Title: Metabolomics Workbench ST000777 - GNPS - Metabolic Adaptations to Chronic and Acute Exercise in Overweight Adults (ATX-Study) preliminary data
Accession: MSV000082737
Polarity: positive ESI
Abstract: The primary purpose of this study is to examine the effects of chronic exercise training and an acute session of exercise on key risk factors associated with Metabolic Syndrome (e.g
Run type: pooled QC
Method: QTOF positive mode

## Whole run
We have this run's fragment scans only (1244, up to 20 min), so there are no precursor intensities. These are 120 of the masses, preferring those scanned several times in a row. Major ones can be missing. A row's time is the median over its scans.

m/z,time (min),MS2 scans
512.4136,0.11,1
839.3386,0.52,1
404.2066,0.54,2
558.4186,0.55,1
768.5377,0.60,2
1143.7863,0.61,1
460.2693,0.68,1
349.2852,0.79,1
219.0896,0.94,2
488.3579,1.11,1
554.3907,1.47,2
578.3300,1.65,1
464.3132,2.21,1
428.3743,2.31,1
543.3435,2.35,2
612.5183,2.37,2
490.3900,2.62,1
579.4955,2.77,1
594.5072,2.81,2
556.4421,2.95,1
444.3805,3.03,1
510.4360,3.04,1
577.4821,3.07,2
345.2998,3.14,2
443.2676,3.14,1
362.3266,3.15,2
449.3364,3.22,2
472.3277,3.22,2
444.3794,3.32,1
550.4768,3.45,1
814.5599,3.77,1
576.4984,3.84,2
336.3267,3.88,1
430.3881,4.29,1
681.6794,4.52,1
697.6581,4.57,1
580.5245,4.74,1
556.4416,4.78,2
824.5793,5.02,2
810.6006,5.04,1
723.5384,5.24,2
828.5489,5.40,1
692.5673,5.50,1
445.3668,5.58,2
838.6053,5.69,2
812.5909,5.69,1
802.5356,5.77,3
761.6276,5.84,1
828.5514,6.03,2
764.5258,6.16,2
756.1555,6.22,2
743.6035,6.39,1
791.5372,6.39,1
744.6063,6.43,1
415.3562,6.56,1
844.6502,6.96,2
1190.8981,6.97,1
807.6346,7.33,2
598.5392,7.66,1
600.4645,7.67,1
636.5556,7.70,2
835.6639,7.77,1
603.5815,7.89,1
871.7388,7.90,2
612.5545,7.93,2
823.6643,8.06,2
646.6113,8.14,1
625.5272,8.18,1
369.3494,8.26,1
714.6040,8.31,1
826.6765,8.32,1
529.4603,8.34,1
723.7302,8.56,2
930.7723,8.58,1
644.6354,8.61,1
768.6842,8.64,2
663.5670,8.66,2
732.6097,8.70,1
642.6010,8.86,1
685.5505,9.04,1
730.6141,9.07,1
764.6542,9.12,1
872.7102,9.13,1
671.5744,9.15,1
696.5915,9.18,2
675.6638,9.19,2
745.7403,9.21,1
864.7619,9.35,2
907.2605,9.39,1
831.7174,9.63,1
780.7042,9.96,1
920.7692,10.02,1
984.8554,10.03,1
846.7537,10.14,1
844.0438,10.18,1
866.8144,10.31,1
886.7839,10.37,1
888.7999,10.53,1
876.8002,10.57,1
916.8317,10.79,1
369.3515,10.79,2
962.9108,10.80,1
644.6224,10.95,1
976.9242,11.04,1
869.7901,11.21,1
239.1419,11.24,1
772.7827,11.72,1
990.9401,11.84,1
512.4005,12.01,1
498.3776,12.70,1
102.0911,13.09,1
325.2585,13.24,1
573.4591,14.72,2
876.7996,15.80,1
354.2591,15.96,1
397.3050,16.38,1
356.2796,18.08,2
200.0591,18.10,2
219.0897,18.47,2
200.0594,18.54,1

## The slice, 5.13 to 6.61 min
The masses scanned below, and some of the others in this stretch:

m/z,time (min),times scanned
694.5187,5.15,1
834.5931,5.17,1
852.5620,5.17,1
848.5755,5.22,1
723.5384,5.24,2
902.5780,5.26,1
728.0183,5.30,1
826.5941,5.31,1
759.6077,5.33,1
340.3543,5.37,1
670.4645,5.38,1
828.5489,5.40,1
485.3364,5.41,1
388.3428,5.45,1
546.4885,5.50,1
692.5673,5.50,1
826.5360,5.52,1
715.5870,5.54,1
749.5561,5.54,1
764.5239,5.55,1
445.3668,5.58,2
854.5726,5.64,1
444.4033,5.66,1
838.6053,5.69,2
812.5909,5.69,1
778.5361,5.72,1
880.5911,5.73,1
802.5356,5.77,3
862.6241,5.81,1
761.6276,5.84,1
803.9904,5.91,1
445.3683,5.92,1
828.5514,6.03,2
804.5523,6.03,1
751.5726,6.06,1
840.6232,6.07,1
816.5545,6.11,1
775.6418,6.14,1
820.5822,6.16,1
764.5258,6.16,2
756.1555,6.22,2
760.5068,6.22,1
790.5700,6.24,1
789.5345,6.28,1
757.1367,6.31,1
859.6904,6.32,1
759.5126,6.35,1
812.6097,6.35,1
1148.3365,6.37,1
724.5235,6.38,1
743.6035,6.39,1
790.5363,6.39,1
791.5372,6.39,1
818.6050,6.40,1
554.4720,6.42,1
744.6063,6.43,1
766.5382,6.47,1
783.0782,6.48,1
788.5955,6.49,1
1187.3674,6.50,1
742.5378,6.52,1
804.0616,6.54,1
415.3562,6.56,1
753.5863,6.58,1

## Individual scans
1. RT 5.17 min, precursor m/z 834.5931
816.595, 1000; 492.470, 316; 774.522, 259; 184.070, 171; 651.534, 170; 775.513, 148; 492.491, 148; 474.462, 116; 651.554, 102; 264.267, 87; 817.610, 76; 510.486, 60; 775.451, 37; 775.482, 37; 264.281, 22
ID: Best ion formula, uncertain: C44H84NO13+. This scan alone may not settle the call.

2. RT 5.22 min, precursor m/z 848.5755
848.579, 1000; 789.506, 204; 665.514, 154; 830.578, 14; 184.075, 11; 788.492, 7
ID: Likely the lipid PC 38:4;O (C46H84NO9P, [M+Na]+).
Annotated peaks:
  848.579 C46H84NNaO9P+ precursor
  789.506 C43H75NaO9P+ loss of C3H9N

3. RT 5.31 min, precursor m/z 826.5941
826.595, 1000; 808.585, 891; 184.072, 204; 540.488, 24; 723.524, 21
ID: A weak lead: PC 38:4;O, C46H84NO9P, [M+H]+. This scan alone may not settle the call.
Annotated peaks:
  826.595 C46H85NO9P+ precursor
  808.585 C46H83NO8P+ loss of H2O

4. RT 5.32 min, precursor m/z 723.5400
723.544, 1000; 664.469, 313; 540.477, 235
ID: A weak lead: SM 34:2;O2, C39H77N2O6P, [M+Na]+.
Annotated peaks:
  723.544 C39H77N2NaO6P+ precursor
  664.469 C36H68NNaO6P+ loss of C3H9N

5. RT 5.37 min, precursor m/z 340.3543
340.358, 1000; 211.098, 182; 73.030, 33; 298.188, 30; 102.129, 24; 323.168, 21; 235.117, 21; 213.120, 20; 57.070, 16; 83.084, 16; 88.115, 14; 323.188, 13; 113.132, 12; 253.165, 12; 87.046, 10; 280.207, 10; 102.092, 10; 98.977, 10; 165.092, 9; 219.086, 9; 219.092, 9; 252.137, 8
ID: Small ions: 113.132 C8H17+, 57.070 C4H9+.

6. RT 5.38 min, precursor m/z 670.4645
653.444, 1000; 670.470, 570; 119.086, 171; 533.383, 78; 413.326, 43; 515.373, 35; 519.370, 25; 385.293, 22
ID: Ion C40H64NO7+, likely [M+NH4]+ of C40H60O7; structure open.
Annotated peaks:
  670.470 C40H64NO7+ precursor
  653.444 C40H61O7+ loss of NH3
  533.383 C32H53O6+ loss of C8H11NO
  413.326 C24H45O5+
  119.086 C9H11+

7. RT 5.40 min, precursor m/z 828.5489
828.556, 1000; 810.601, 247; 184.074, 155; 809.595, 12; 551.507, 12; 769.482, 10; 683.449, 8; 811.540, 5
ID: Best ion formula, uncertain: C48H79NO8P+.

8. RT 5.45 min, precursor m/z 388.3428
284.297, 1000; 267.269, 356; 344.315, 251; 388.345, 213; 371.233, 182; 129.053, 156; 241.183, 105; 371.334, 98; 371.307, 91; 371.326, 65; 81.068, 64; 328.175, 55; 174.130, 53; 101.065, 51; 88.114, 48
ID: Candidate ion formulas, none certain: C22H46NO4+, score 0.14.

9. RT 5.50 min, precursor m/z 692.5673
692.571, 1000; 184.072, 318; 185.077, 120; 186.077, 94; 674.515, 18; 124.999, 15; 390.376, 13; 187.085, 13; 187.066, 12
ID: Candidate ion formulas, none certain: C37H79N3O6P+, score 0.19.

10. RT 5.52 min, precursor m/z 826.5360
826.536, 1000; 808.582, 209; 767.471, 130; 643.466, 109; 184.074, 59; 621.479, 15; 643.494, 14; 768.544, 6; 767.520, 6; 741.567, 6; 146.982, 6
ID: The ion is C46H78NNaO8P+.

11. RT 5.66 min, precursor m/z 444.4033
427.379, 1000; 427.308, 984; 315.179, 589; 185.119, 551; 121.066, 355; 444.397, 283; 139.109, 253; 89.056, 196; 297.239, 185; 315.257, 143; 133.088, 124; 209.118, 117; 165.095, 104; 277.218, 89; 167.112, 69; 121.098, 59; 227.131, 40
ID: The ion is C26H54NO4+. This scan alone may not settle the call.

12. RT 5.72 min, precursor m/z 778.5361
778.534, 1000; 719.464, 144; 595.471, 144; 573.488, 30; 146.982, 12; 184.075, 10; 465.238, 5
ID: Best ion formula, uncertain: C42H78NNaO8P+.
Annotated peaks:
  778.534 C42H78NNaO8P+ precursor
  719.464 C39H69NaO8P+ loss of C3H9N
  146.982 C2H5NaO4P+

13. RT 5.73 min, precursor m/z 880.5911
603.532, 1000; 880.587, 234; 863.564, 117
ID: Best ion formula, uncertain: C45H87NO13P+. This scan alone may not settle the call.

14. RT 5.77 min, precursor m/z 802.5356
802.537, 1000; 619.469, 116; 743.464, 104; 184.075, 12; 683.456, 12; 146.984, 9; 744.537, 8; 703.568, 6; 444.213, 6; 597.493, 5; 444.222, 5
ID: Likely the lipid PC 36:5 (C44H78NO8P, [M+Na]+).
Annotated peaks:
  802.537 C44H78NNaO8P+ precursor
  743.464 C41H69NaO8P+ loss of C3H9N
  444.213 C19H36NNaO7P+
  146.984 C4H4O4P+

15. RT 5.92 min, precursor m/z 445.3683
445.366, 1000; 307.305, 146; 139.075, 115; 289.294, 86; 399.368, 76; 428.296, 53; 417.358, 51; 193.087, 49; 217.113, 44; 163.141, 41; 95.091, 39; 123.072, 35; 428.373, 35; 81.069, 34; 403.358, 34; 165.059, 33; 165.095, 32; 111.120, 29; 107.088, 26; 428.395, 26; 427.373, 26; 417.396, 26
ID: The ion is C29H49O3+. This scan alone may not settle the call.

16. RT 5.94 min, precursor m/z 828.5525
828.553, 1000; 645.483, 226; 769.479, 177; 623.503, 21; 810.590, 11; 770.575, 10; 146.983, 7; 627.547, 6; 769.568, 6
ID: Ion C46H80NNaO8P+, likely [M+Na]+ of C46H80NO8P; structure open. Likely class: Glycerophospholipids.
Annotated peaks:
  828.553 C46H80NNaO8P+ precursor
  769.479 C43H71NaO8P+ loss of C3H9N

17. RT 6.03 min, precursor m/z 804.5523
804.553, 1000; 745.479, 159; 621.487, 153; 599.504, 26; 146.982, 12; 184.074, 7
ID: Ion C44H80NNaO8P+, likely [M+Na]+ of C44H80NO8P; structure open.
Annotated peaks:
  804.553 C44H80NNaO8P+ precursor
  745.479 C41H71NaO8P+ loss of C3H9N
  146.982 C2H5NaO4P+

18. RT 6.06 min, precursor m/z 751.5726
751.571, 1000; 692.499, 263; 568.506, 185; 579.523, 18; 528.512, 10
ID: Likely the lipid SM 36:2;O2 (C41H81N2O6P, [M+Na]+).
Annotated peaks:
  751.571 C41H81N2NaO6P+ precursor
  692.499 C38H72NNaO6P+ loss of C3H9N
  568.506 C36H67NNaO2+ loss of C5H14NO4P

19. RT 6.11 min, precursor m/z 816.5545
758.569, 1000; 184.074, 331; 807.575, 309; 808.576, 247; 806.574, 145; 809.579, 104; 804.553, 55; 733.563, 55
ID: Best ion formula, uncertain: C45H80NNaO8P+.

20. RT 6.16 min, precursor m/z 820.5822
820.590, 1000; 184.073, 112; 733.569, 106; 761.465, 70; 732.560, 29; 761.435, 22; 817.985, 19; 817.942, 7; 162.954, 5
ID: Best ion formula, uncertain: C47H83NO8P+.
Annotated peaks:
  820.590 C47H83NO8P+ precursor
  733.569 C47H75NO5+•
  184.073 C5H15NO4P+

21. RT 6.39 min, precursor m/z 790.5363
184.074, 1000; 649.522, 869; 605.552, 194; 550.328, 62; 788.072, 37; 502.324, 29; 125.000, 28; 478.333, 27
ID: Best ion formula, uncertain: C45H77NO8P+. Likely class: Glycerophospholipids.
Annotated peaks:
  649.522 C43H69O4+ loss of C2H8NO4P
  605.552 C39H73O4+ loss of C6H4NO4P
  550.328 C30H49NO6P+
  184.074 C5H15NO4P+

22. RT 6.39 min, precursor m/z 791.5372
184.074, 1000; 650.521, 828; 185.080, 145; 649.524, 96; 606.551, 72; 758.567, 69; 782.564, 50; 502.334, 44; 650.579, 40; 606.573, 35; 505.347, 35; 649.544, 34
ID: Best ion formula, uncertain: C45H77NO8P+. What was isolated is the M+1 isotope of that ion.

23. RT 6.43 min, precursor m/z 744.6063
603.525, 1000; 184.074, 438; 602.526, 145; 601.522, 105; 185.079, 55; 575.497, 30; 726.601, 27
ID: Best ion formula, uncertain: C42H84N2O6P+. What was isolated is the M+1 isotope of that ion.

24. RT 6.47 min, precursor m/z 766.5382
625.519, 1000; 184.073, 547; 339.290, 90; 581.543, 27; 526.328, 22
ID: The ion is C43H77NO8P+.

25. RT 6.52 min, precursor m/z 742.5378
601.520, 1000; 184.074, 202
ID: Best ion formula, uncertain: C41H77NO8P+. Likely class: Glycerophospholipids.
Annotated peaks:
  601.520 C39H69O4+ loss of C2H8NO4P
  184.074 C5H15NO4P+

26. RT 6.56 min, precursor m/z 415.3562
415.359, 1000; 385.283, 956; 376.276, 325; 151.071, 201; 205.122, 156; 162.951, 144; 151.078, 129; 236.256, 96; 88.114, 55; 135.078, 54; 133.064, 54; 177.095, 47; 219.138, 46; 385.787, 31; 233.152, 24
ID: Best ion formula, uncertain: C28H47O2+. This scan alone may not settle the call. Some main peaks are unassigned, so the spectrum may be mixed.

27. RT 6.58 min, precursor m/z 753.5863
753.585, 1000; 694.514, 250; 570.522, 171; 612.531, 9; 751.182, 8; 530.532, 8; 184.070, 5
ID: Candidate ion formulas, none certain: C41H83N2NaO6P+, score 0.20. Precursor loses C3H9N to 694.514.

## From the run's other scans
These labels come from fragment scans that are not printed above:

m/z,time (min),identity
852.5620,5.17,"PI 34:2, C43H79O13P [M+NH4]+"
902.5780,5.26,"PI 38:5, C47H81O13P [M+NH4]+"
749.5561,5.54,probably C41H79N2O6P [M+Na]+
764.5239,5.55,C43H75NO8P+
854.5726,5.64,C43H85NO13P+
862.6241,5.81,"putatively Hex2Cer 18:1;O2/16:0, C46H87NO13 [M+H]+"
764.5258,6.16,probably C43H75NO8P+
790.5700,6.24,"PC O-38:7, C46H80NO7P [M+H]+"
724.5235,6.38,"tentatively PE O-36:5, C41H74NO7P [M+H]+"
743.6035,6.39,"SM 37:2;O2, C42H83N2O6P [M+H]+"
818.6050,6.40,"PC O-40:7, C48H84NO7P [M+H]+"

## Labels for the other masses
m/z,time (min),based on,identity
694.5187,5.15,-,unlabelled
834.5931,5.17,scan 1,tentatively C44H84NO13+
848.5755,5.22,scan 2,"likely PC 38:4;O, C46H84NO9P [M+Na]+"
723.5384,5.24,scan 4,"tentatively SM 34:2;O2, C39H77N2O6P [M+Na]+"
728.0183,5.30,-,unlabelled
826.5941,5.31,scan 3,"tentatively PC 38:4;O, C46H84NO9P [M+H]+"
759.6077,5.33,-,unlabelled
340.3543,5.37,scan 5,unlabelled
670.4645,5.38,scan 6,probably C40H60O7 [M+NH4]+
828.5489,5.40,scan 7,tentatively C48H79NO8P+
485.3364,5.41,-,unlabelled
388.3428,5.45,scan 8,unlabelled
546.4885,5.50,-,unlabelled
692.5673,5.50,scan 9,unlabelled
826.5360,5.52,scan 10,probably C46H78NNaO8P+
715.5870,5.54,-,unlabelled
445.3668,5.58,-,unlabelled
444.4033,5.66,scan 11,probably C26H54NO4+
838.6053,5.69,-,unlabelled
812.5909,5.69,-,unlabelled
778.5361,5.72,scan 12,tentatively C42H78NNaO8P+
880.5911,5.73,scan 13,tentatively C45H87NO13P+
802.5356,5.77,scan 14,"likely PC 36:5, C44H78NO8P [M+Na]+"
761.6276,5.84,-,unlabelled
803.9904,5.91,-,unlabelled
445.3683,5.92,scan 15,probably C29H49O3+
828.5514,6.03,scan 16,probably C46H80NO8P [M+Na]+
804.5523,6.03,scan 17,probably C44H80NO8P [M+Na]+
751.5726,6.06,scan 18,"likely SM 36:2;O2, C41H81N2O6P [M+Na]+"
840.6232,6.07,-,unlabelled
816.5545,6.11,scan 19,tentatively C45H80NNaO8P+
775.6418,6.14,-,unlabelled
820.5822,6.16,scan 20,tentatively C47H83NO8P+
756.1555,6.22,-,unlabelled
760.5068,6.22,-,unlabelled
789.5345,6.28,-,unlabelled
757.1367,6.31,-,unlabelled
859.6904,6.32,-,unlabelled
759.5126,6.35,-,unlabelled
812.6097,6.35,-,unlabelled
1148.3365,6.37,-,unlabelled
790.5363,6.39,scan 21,tentatively C45H77NO8P+
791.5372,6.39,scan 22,perhaps an isotope peak of C45H77NO8P+
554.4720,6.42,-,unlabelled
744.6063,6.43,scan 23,perhaps an isotope peak of C42H84N2O6P+
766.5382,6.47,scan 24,probably C43H77NO8P+
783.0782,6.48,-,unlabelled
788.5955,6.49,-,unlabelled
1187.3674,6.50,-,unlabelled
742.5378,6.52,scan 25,tentatively C41H77NO8P+
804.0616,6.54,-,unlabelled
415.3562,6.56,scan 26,tentatively C28H47O2+ (the spectrum may be mixed)
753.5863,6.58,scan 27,unlabelled